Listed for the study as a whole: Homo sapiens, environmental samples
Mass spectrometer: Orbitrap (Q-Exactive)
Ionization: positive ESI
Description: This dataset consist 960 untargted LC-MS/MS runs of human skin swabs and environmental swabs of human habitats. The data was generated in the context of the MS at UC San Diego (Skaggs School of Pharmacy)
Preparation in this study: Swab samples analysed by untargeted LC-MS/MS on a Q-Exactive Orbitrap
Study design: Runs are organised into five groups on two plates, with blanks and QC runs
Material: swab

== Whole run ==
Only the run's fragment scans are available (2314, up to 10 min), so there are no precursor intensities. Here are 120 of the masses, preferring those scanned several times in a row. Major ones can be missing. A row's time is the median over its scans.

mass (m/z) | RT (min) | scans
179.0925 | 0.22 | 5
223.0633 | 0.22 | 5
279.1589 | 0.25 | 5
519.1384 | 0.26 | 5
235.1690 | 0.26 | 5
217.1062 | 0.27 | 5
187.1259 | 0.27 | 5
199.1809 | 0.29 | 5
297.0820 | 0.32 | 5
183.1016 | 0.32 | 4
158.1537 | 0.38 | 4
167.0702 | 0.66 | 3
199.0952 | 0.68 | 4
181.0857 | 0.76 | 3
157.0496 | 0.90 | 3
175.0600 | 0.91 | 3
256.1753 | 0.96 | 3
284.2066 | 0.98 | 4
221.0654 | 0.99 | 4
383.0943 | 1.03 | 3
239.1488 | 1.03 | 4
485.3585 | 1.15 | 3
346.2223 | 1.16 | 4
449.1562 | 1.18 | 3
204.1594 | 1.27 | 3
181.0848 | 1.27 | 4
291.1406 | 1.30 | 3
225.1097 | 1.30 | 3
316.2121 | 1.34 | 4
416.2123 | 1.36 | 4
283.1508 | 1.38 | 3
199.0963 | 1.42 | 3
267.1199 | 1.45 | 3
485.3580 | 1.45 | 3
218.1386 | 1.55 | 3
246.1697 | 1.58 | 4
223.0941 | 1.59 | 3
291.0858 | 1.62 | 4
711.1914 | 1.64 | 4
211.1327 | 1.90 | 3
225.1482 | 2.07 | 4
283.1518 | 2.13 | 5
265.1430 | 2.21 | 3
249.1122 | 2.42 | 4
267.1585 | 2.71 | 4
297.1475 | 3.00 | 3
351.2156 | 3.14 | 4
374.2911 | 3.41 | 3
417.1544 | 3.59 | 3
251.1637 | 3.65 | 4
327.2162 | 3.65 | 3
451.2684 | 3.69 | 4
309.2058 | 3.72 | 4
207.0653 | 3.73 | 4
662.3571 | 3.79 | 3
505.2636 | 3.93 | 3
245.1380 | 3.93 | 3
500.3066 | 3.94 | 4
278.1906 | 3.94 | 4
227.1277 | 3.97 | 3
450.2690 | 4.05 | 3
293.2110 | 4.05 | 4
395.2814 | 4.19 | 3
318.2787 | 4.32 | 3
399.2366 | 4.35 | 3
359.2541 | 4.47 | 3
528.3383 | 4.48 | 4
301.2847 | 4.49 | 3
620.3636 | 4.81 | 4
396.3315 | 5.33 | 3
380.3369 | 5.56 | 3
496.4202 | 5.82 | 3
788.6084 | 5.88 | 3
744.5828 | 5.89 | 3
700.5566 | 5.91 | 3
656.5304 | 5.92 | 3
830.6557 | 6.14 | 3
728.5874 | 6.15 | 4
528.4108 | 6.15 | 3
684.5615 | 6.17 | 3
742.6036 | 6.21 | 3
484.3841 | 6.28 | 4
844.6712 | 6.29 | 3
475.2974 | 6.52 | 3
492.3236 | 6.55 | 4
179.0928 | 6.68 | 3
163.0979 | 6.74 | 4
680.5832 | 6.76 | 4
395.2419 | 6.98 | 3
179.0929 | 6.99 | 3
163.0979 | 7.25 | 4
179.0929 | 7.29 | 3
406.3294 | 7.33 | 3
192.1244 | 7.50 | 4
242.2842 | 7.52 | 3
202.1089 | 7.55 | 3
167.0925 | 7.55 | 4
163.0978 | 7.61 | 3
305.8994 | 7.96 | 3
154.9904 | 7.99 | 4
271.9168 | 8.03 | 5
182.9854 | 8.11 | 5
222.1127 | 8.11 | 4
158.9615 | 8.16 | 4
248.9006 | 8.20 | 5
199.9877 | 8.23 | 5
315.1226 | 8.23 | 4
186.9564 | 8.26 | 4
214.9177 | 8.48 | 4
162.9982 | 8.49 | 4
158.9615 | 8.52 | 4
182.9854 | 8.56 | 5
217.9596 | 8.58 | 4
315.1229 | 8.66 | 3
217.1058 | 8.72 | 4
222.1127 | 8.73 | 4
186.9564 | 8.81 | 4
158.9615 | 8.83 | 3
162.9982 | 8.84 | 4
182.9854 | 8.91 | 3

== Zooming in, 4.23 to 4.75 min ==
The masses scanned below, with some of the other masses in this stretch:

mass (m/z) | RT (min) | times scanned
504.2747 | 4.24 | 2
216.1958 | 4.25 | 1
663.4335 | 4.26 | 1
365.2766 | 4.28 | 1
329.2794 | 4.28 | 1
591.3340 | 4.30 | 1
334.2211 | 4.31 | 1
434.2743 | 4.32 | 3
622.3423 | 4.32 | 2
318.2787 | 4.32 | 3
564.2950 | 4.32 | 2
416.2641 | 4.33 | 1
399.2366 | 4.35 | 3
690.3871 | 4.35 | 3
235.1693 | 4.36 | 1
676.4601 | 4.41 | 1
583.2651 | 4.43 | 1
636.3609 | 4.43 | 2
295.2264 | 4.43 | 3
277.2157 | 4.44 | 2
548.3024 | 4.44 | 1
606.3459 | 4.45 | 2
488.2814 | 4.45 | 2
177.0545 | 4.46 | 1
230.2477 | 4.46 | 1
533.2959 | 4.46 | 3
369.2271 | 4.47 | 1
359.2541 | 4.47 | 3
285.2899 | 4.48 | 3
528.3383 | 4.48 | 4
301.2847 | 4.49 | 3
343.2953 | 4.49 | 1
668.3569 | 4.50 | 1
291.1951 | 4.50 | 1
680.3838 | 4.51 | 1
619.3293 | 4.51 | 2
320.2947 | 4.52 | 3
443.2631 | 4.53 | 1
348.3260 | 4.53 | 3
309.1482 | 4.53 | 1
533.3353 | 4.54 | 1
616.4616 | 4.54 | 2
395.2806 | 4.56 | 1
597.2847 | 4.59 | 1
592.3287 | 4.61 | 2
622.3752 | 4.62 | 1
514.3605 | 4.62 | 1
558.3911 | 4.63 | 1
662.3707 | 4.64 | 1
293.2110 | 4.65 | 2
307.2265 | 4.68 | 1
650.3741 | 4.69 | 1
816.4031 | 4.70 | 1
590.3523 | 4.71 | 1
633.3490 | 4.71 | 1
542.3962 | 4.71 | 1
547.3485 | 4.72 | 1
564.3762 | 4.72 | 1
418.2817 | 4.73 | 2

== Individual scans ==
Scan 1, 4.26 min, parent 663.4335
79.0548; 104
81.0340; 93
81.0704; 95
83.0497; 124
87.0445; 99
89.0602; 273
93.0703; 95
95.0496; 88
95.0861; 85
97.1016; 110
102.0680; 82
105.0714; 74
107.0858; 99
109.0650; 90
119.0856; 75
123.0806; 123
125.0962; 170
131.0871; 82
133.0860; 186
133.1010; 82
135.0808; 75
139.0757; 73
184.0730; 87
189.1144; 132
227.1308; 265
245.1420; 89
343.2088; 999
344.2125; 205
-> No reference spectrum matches. No confident formula. Fragments with one fitting formula: 135.0808 C9H11O+, 125.0962 C8H13O+, 123.0806 C8H11O+, 119.0856 C9H11+, 109.0650 C7H9O+, 107.0858 C8H11+, 97.1016 C7H13+, 95.0861 C7H11+, 95.0496 C6H7O+, 93.0703 C7H9+, 89.0602 C4H9O2+, 87.0445 C4H7O2+, 83.0497 C5H7O+, 81.0704 C6H9+, 81.0340 C5H5O+, 79.0548 C6H7+. Possible markers: 89.0602 (polyethylene glycol unit).

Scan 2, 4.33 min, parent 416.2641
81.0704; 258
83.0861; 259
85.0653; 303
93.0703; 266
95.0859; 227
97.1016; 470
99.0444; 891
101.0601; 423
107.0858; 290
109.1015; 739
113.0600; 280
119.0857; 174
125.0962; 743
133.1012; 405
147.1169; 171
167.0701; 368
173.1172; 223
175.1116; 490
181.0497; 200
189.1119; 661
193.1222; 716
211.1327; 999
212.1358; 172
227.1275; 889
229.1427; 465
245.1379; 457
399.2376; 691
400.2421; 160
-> Ion C21H38NO7+, likely [M+NH4]+ of C21H34O7; structure open.
Annotated peaks: 81.0704 C6H9+ | 83.0861 C6H11+ | 85.0653 C5H9O+ | 93.0703 C7H9+ | 95.0859 C7H11+ | 97.1016 C7H13+ | 99.0444 C5H7O2+ | 101.0601 C5H9O2+ | 107.0858 C8H11+ | 109.1015 C8H13+ | 113.0600 C6H9O2+ | 119.0857 C9H11+ | 125.0962 C8H13O+ | 147.1169 C11H15+ | 167.0701 C9H11O3+ | 173.1172 C9H17O3+ | 175.1116 C12H15O+ | 181.0497 C9H9O4+ | 189.1119 C9H17O4+ | 193.1222 C12H17O2+ | 211.1327 C12H19O3+ | 227.1275 C12H19O4+ | 229.1427 C12H21O4+ | 245.1379 C12H21O5+ | 399.2376 C21H35O7+ (loss of NH3)

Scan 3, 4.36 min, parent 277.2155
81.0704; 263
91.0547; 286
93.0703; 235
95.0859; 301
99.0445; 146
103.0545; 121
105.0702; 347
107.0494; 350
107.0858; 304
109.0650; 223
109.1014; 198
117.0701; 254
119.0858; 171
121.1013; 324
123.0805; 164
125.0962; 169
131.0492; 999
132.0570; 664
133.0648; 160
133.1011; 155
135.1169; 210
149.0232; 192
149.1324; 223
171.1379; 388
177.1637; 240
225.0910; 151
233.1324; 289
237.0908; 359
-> Composition C18H29O2+; not identified further.
Annotated peaks: 81.0704 C6H9+ | 91.0547 C7H7+ | 93.0703 C7H9+ | 95.0859 C7H11+ | 99.0445 C5H7O2+ | 103.0545 C8H7+ | 105.0702 C8H9+ | 107.0494 C7H7O+ | 107.0858 C8H11+ | 109.0650 C7H9O+ | 109.1014 C8H13+ | 117.0701 C9H9+ | 119.0858 C9H11+ | 121.1013 C9H13+ | 123.0805 C8H11O+ | 125.0962 C8H13O+ | 131.0492 C9H7O+ | 132.0570 C9H8O+• | 133.0648 C9H9O+ | 135.1169 C10H15+ | 149.1324 C11H17+ | 171.1379 C10H19O2+ | 177.1637 C13H21+

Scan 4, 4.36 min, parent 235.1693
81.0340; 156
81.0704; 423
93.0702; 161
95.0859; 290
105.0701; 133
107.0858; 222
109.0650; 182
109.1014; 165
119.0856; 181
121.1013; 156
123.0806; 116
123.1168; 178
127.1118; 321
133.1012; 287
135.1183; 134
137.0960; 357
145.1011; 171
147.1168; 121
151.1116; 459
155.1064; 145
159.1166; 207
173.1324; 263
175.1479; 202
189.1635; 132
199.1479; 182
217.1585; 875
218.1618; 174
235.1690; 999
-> Ion C15H23O2+, likely [M+H]+ of C15H22O2; structure open.
Ranked candidates for C15H22O2 [M+H]+: Valerenic acid, CC(=CC1CCC(C)C2CCC(C)=C12)C(=O)O, p=0.22 | C=C1CC(C)(OC(C)=O)CCC2=C(C)CCC12, p=0.04 | something else, p=0.74
Annotated peaks: 81.0340 C5H5O+ | 81.0704 C6H9+ | 93.0702 C7H9+ | 95.0859 C7H11+ | 105.0701 C8H9+ | 107.0858 C8H11+ | 109.0650 C7H9O+ | 109.1014 C8H13+ | 119.0856 C9H11+ | 121.1013 C9H13+ | 123.0806 C8H11O+ | 123.1168 C9H15+ | 127.1118 C8H15O+ | 137.0960 C9H13O+ (loss of C6H10O) | 145.1011 C11H13+ (loss of C4H10O2) | 147.1168 C11H15+ (loss of C4H8O2) | 151.1116 C10H15O+ (loss of C5H8O) | 155.1064 C9H15O2+ (loss of C6H8) | 159.1166 C12H15+ (loss of C3H8O2) | 173.1324 C13H17+ (loss of C2H6O2) | 175.1479 C13H19+ (loss of C2H4O2) | 189.1635 C14H21+ (loss of CH2O2) | 199.1479 C15H19+ (loss of 2 H2O) | 217.1585 C15H21O+ (loss of H2O) | 235.1690 C15H23O2+ (precursor)

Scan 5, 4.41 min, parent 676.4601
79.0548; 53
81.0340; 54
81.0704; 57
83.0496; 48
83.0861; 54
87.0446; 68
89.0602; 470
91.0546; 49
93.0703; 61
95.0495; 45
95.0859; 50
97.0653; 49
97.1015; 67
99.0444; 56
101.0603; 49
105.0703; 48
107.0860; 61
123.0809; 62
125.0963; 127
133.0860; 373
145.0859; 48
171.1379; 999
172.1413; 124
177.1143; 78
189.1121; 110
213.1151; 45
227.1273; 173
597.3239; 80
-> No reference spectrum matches. Ranked ion formulas (unconfirmed): C35H66NO11+, score 0.17. Fragments with one fitting formula: 125.0963 C8H13O+, 123.0809 C8H11O+, 107.0860 C8H11+, 99.0444 C5H7O2+, 97.1015 C7H13+, 93.0703 C7H9+, 89.0602 C4H9O2+, 87.0446 C4H7O2+, 83.0861 C6H11+, 81.0704 C6H9+, 81.0340 C5H5O+, 79.0548 C6H7+. Possible markers: 89.0602 (polyethylene glycol unit).

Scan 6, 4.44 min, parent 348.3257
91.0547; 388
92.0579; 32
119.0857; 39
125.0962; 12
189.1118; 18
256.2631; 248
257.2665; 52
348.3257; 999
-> Composition C23H42NO+; not identified further. Likely class: Benzene and substituted derivatives.
Annotated peaks: 91.0547 C7H7+ | 119.0857 C9H11+ | 256.2631 C16H34NO+ (loss of C7H8) | 348.3257 C23H42NO+ (precursor)

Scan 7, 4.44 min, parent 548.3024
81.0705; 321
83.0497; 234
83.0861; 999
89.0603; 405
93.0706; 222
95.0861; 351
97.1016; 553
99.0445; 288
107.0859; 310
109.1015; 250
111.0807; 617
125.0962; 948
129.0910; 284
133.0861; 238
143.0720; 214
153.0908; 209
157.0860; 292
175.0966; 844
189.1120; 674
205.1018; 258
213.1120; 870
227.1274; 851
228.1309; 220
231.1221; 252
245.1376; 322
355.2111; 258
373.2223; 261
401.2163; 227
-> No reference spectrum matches. No confident formula. Fragments with one fitting formula: 157.0860 C8H13O3+, 129.0910 C7H13O2+, 125.0962 C8H13O+, 111.0807 C7H11O+, 109.1015 C8H13+, 107.0859 C8H11+, 99.0445 C5H7O2+, 97.1016 C7H13+, 95.0861 C7H11+, 93.0706 C7H9+, 89.0603 C4H9O2+, 83.0861 C6H11+, 83.0497 C5H7O+, 81.0705 C6H9+. Possible markers: 89.0603 (polyethylene glycol unit).

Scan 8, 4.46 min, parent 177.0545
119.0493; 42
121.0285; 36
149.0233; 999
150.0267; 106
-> Composition C10H9O3+; not identified further.
Annotated peaks: 119.0493 C8H7O+ (loss of C2H2O2) | 149.0233 C8H5O3+ (loss of C2H4)

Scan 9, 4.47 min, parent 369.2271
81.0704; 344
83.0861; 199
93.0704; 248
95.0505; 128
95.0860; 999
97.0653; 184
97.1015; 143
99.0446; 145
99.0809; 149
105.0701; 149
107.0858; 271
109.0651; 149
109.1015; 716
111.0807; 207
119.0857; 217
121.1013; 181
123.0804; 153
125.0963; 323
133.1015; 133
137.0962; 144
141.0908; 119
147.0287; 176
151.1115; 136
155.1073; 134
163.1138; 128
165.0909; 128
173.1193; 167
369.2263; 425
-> Composition C20H33O6+; not identified further. This ion alone may not settle the call.
Annotated peaks: 81.0704 C6H9+ | 83.0861 C6H11+ | 93.0704 C7H9+ | 95.0860 C7H11+ | 97.0653 C6H9O+ | 97.1015 C7H13+ | 99.0446 C5H7O2+ | 99.0809 C6H11O+ | 105.0701 C8H9+ | 107.0858 C8H11+ | 109.0651 C7H9O+ | 109.1015 C8H13+ | 111.0807 C7H11O+ | 119.0857 C9H11+ | 121.1013 C9H13+ | 123.0804 C8H11O+ | 125.0963 C8H13O+ | 137.0962 C9H13O+ | 141.0908 C8H13O2+ | 147.0287 C5H7O5+ | 151.1115 C10H15O+ | 155.1073 C9H15O2+ | 165.0909 C10H13O2+ | 369.2263 C20H33O6+ (precursor)

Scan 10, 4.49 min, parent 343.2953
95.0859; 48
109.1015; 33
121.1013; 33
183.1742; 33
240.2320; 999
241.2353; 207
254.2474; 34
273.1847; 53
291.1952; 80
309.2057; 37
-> Composition C19H39N2O3+; not identified further. Likely class: Carboxylic acids and derivatives.
Annotated peaks: 95.0859 C7H11+ | 240.2320 C15H30NO+

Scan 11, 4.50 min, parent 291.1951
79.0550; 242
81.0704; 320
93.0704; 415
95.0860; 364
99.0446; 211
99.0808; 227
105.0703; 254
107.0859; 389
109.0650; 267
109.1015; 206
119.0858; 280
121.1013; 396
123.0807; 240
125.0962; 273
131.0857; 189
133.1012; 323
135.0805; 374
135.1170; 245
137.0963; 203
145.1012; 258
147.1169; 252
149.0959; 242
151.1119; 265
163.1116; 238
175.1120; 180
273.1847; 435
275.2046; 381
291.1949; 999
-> Composition C18H27O3+; not identified further.
Annotated peaks: 79.0550 C6H7+ | 81.0704 C6H9+ | 93.0704 C7H9+ | 95.0860 C7H11+ | 99.0446 C5H7O2+ | 99.0808 C6H11O+ | 105.0703 C8H9+ | 107.0859 C8H11+ | 109.0650 C7H9O+ | 109.1015 C8H13+ | 119.0858 C9H11+ | 121.1013 C9H13+ | 123.0807 C8H11O+ | 125.0962 C8H13O+ | 131.0857 C10H11+ | 135.0805 C9H11O+ | 135.1170 C10H15+ | 137.0963 C9H13O+ | 145.1012 C11H13+ | 147.1169 C11H15+ | 149.0959 C10H13O+ | 151.1119 C10H15O+ | 163.1116 C11H15O+ | 175.1120 C12H15O+ | 273.1847 C18H25O2+ (loss of H2O) | 291.1949 C18H27O3+ (precursor)

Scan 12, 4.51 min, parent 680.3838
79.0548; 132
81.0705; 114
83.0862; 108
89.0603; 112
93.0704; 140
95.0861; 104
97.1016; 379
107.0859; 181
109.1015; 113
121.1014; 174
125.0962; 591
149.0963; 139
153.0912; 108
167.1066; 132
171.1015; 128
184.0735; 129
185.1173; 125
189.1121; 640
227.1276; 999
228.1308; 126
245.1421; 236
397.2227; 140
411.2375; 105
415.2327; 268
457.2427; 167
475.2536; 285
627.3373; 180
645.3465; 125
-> Composition C32H58NO14+; not identified further.
Annotated peaks: 79.0548 C6H7+ | 81.0705 C6H9+ | 83.0862 C6H11+ | 89.0603 C4H9O2+ | 93.0704 C7H9+ | 95.0861 C7H11+ | 97.1016 C7H13+ | 107.0859 C8H11+ | 109.1015 C8H13+ | 121.1014 C9H13+ | 125.0962 C8H13O+ | 149.0963 C10H13O+ | 153.0912 C9H13O2+ | 167.1066 C10H15O2+ | 171.1015 C9H15O3+ | 185.1173 C10H17O3+ | 189.1121 C9H17O4+ | 227.1276 C12H19O4+ | 245.1421 C15H19NO2+• | 397.2227 C21H33O7+ | 411.2375 C22H35O7+ | 415.2327 C21H35O8+ | 457.2427 C23H37O9+ | 475.2536 C23H39O10+ | 627.3373 C32H51O12+ (loss of 2 H2O + NH3) | 645.3465 C32H53O13+ (loss of H2O + NH3)

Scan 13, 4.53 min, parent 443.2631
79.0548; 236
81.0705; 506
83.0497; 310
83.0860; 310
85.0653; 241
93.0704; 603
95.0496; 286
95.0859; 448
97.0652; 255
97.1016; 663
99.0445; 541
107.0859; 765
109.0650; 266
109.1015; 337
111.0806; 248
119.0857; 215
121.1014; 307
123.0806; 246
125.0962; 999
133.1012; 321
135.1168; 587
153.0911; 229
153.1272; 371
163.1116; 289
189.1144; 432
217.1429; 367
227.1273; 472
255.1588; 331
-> Composition C23H39O8+; not identified further. Possibly formed in the source.
Annotated peaks: 79.0548 C6H7+ | 81.0705 C6H9+ | 83.0497 C5H7O+ | 83.0860 C6H11+ | 85.0653 C5H9O+ | 93.0704 C7H9+ | 95.0496 C6H7O+ | 95.0859 C7H11+ | 97.0652 C6H9O+ | 97.1016 C7H13+ | 99.0445 C5H7O2+ | 107.0859 C8H11+ | 109.0650 C7H9O+ | 109.1015 C8H13+ | 111.0806 C7H11O+ | 119.0857 C9H11+ | 121.1014 C9H13+ | 123.0806 C8H11O+ | 125.0962 C8H13O+ | 135.1168 C10H15+ | 153.0911 C9H13O2+ | 153.1272 C10H17O+ | 163.1116 C11H15O+ | 217.1429 C11H21O4+ | 227.1273 C12H19O4+ | 255.1588 C14H23O4+

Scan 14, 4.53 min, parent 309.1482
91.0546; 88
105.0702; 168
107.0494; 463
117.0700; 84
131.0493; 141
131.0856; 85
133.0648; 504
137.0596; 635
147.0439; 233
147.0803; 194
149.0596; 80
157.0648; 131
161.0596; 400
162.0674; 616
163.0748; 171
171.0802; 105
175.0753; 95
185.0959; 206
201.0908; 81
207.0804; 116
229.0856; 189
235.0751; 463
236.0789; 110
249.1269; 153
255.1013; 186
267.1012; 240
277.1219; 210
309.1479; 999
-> Composition C20H21O3+; not identified further.
Annotated peaks: 91.0546 C7H7+ | 105.0702 C8H9+ | 107.0494 C7H7O+ | 117.0700 C9H9+ | 131.0493 C9H7O+ | 131.0856 C10H11+ | 133.0648 C9H9O+ | 137.0596 C8H9O2+ | 147.0439 C9H7O2+ | 147.0803 C10H11O+ | 149.0596 C9H9O2+ | 157.0648 C11H9O+ | 161.0596 C10H9O2+ | 162.0674 C10H10O2+• | 163.0748 C10H11O2+ | 171.0802 C12H11O+ | 175.0753 C11H11O2+ | 185.0959 C13H13O+ | 201.0908 C13H13O2+ | 207.0804 C15H11O+ | 229.0856 C14H13O3+ (loss of C6H8) | 235.0751 C16H11O2+ (loss of C4H10O) | 249.1269 C18H17O+ (loss of C2H4O2) | 255.1013 C16H15O3+ (loss of C4H6) | 267.1012 C17H15O3+ (loss of C3H6) | 277.1219 C19H17O2+ (loss of CH4O) | 309.1479 C20H21O3+ (precursor)

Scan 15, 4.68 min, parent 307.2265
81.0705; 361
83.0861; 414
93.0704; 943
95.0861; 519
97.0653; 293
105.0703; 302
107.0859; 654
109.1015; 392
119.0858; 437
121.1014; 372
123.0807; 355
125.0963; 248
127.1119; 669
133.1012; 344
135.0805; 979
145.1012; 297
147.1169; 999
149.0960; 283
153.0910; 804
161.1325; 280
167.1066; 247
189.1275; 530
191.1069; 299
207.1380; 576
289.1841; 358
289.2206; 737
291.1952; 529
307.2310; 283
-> Ion C19H31O3+, likely [M+H]+ of C19H30O3; structure open.
Annotated peaks: 81.0705 C6H9+ | 83.0861 C6H11+ | 93.0704 C7H9+ | 95.0861 C7H11+ | 97.0653 C6H9O+ | 105.0703 C8H9+ | 107.0859 C8H11+ | 109.1015 C8H13+ | 119.0858 C9H11+ | 121.1014 C9H13+ | 123.0807 C8H11O+ | 125.0963 C8H13O+ | 127.1119 C8H15O+ | 135.0805 C9H11O+ | 145.1012 C11H13+ | 147.1169 C11H15+ | 149.0960 C10H13O+ | 153.0910 C9H13O2+ | 161.1325 C12H17+ | 167.1066 C10H15O2+ | 189.1275 C13H17O+ | 191.1069 C12H15O2+ | 207.1380 C13H19O2+ | 291.1952 C18H27O3+ (loss of CH4)

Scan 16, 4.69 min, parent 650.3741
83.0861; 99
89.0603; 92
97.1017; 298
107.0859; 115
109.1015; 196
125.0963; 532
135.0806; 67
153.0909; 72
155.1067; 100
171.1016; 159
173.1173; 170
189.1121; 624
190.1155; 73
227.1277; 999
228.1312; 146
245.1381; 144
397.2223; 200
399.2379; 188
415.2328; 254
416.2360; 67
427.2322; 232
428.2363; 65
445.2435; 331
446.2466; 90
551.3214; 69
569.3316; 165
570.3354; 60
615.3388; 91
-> Ion formula probably C31H56NO13+.
Annotated peaks: 83.0861 C6H11+ | 89.0603 C4H9O2+ | 97.1017 C7H13+ | 107.0859 C8H11+ | 109.1015 C8H13+ | 125.0963 C8H13O+ | 135.0806 C9H11O+ | 153.0909 C9H13O2+ | 155.1067 C9H15O2+ | 171.1016 C9H15O3+ | 173.1173 C9H17O3+ | 189.1121 C9H17O4+ | 227.1277 C12H19O4+ | 245.1381 C12H21O5+ | 397.2223 C21H33O7+ | 399.2379 C21H35O7+ | 415.2328 C21H35O8+ | 427.2322 C22H35O8+ | 445.2435 C22H37O9+ | 551.3214 C30H47O9+ | 569.3316 C30H49O10+ | 615.3388 C31H51O12+ (loss of H2O + NH3)

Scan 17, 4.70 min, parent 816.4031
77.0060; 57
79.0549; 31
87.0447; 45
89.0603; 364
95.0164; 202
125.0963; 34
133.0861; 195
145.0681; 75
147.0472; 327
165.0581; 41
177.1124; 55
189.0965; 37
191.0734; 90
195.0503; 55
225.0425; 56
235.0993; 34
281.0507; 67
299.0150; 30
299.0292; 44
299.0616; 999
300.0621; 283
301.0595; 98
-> Reads as siloxane background ion.

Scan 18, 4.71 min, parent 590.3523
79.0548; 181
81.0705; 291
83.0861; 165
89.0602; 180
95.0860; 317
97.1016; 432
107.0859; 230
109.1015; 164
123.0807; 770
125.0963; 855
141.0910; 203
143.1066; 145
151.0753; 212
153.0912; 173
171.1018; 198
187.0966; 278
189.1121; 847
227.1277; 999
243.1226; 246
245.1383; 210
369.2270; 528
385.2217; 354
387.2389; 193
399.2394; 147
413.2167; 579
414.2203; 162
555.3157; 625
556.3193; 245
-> Ion formula probably C29H52NO11+.
Annotated peaks: 79.0548 C6H7+ | 81.0705 C6H9+ | 83.0861 C6H11+ | 89.0602 C4H9O2+ | 95.0860 C7H11+ | 97.1016 C7H13+ | 107.0859 C8H11+ | 109.1015 C8H13+ | 123.0807 C8H11O+ | 125.0963 C8H13O+ | 141.0910 C8H13O2+ | 143.1066 C8H15O2+ | 151.0753 C9H11O2+ | 153.0912 C9H13O2+ | 171.1018 C9H15O3+ | 187.0966 C9H15O4+ | 189.1121 C9H17O4+ | 227.1277 C12H19O4+ | 243.1226 C12H19O5+ | 245.1383 C12H21O5+ | 369.2270 C20H33O6+ | 385.2217 C20H33O7+ | 387.2389 C20H35O7+ | 399.2394 C21H35O7+ | 413.2167 C21H33O8+ | 555.3157 C29H47O10+ (loss of H2O + NH3)

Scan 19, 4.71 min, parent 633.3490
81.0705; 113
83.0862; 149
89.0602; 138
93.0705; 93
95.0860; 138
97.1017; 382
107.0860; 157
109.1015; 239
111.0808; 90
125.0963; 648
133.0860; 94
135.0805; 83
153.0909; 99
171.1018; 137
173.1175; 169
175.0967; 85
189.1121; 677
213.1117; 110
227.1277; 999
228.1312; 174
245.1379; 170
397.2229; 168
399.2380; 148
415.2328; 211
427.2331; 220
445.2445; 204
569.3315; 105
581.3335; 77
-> Ion formula probably C31H53O13+. This ion alone may not settle the call.
Annotated peaks: 81.0705 C6H9+ | 83.0862 C6H11+ | 89.0602 C4H9O2+ | 93.0705 C7H9+ | 95.0860 C7H11+ | 97.1017 C7H13+ | 107.0860 C8H11+ | 109.1015 C8H13+ | 111.0808 C7H11O+ | 125.0963 C8H13O+ | 135.0805 C9H11O+ | 153.0909 C9H13O2+ | 171.1018 C9H15O3+ | 173.1175 C9H17O3+ | 175.0967 C8H15O4+ | 189.1121 C9H17O4+ | 213.1117 C11H17O4+ | 227.1277 C12H19O4+ | 245.1379 C12H21O5+ | 397.2229 C21H33O7+ | 399.2380 C21H35O7+ | 415.2328 C21H35O8+ | 427.2331 C22H35O8+ | 445.2445 C22H37O9+ | 569.3315 C30H49O10+ (loss of CH2O2 + H2O)

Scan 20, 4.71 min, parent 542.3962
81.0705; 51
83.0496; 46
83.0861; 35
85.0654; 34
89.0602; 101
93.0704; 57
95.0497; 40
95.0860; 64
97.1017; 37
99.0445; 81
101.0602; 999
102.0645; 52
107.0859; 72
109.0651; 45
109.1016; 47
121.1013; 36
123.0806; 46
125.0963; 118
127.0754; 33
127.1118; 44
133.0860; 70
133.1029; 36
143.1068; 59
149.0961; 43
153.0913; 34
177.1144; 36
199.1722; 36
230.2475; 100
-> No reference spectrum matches. Ranked ion formulas (unconfirmed): C30H57NO5P+, score 0.28. Fragments with one fitting formula: 143.1068 C8H15O2+, 125.0963 C8H13O+, 107.0859 C8H11+, 101.0602 C5H9O2+, 99.0445 C5H7O2+, 95.0860 C7H11+, 93.0704 C7H9+, 89.0602 C4H9O2+, 81.0705 C6H9+.

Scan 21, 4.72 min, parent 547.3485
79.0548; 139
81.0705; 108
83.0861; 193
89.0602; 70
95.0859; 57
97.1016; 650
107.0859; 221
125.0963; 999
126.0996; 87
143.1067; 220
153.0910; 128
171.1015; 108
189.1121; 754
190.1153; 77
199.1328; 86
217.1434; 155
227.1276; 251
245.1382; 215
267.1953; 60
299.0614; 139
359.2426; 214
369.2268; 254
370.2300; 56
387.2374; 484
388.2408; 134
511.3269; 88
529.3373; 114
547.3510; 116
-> Ion C28H51O10+, likely [M+H]+ of C28H50O10; structure open.
Annotated peaks: 79.0548 C6H7+ | 81.0705 C6H9+ | 83.0861 C6H11+ | 89.0602 C4H9O2+ | 95.0859 C7H11+ | 97.1016 C7H13+ | 107.0859 C8H11+ | 125.0963 C8H13O+ | 143.1067 C8H15O2+ | 153.0910 C9H13O2+ | 171.1015 C9H15O3+ | 189.1121 C9H17O4+ | 199.1328 C11H19O3+ | 217.1434 C11H21O4+ | 227.1276 C12H19O4+ | 245.1382 C12H21O5+ | 267.1953 C16H27O3+ | 359.2426 C19H35O6+ | 369.2268 C20H33O6+ | 387.2374 C20H35O7+ | 511.3269 C28H47O8+ (loss of 2 H2O) | 529.3373 C28H49O9+ (loss of H2O) | 547.3510 C28H51O10+ (precursor)

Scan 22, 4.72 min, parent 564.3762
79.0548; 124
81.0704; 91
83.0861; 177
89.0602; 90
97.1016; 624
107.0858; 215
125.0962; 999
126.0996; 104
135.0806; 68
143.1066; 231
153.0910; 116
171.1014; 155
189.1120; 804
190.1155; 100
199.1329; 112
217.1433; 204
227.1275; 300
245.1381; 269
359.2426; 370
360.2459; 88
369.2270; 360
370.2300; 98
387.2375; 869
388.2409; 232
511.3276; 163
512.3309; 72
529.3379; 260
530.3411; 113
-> Comes out with scan 21, and the two masses fit one molecule, C28H50O10, as [M+H]+ there and [M+NH4]+ here. The ion is then C28H54NO10+.
Annotated peaks: 79.0548 C6H7+ | 81.0704 C6H9+ | 83.0861 C6H11+ | 89.0602 C4H9O2+ | 97.1016 C7H13+ | 107.0858 C8H11+ | 125.0962 C8H13O+ | 135.0806 C9H11O+ | 143.1066 C8H15O2+ | 153.0910 C9H13O2+ | 171.1014 C9H15O3+ | 189.1120 C9H17O4+ | 199.1329 C11H19O3+ | 217.1433 C11H21O4+ | 227.1275 C12H19O4+ | 245.1381 C12H21O5+ | 359.2426 C19H35O6+ | 387.2375 C20H35O7+ | 511.3276 C28H47O8+ (loss of 2 H2O + NH3) | 529.3379 C28H49O9+ (loss of H2O + NH3)

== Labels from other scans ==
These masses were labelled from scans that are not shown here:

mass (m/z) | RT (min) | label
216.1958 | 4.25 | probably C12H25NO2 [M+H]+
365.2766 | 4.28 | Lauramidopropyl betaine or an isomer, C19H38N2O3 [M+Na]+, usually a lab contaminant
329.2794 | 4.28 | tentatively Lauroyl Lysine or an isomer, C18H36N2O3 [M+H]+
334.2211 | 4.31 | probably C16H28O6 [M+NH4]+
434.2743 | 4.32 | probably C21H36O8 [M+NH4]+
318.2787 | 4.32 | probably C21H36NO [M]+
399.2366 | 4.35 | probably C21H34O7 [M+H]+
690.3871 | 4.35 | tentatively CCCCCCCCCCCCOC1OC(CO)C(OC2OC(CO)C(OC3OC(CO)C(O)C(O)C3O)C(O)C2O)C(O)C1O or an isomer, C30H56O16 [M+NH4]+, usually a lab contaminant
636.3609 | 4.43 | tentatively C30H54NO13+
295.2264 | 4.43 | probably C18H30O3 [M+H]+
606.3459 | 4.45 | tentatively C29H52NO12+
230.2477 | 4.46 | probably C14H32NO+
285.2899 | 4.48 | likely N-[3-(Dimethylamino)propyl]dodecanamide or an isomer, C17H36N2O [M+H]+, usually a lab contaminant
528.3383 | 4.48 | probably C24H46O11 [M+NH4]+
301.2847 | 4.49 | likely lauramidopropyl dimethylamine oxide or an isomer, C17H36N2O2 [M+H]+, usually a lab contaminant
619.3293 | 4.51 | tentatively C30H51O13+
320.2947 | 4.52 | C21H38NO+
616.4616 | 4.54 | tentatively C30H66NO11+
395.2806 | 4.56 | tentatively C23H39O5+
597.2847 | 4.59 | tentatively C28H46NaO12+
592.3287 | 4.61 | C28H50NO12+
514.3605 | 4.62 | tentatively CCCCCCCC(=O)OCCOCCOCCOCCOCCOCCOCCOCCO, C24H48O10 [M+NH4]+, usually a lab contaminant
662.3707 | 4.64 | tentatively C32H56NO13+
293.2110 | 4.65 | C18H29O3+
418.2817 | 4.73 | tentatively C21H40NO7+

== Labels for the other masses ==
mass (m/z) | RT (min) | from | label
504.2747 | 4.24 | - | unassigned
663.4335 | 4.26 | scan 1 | unassigned
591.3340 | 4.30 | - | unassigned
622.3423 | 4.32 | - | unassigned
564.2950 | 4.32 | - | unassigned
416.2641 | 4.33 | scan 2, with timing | probably [M+NH4]+ of the molecule that gives 399.2366 (C21H34O7)
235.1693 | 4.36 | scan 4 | probably C15H22O2 [M+H]+
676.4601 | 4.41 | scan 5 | unassigned
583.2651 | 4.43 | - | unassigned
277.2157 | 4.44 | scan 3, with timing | probably [M+H-H2O]+ of the molecule that gives 295.2264 (C18H30O3)
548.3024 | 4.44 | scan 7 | unassigned
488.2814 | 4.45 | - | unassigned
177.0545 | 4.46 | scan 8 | C10H9O3+
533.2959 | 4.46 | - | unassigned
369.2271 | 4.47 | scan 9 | probably C20H33O6+
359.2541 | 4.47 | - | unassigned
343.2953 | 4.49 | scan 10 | C19H39N2O3+
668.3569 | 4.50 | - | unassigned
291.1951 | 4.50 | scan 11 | C18H27O3+
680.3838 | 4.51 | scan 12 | C32H58NO14+
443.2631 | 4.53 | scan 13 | C23H39O8+
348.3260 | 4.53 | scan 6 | C23H42NO+
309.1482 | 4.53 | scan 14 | C20H21O3+
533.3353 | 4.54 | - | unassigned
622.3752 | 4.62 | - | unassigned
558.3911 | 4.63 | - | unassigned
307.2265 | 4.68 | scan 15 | probably C19H30O3 [M+H]+
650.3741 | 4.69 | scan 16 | tentatively C31H56NO13+
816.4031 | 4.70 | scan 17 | probably a siloxane background ion
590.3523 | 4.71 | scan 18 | tentatively C29H52NO11+
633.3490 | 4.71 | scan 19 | tentatively C31H53O13+
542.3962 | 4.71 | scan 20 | unassigned
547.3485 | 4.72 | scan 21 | probably C28H50O10 [M+H]+
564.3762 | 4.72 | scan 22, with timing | probably [M+NH4]+ of the molecule that gives 547.3485 (C28H50O10)

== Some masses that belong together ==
- At 4.35 min, 2 masses probably come from one molecule, C21H34O7: 399.2366 [M+H]+ and 416.2641 [M+NH4]+.
- At 4.43 min, 2 masses probably come from one molecule, C18H30O3: 295.2264 [M+H]+ and 277.2157 [M+H-H2O]+.
- At 4.72 min, 2 masses probably come from one molecule, C28H50O10: 547.3485 [M+H]+ and 564.3762 [M+NH4]+.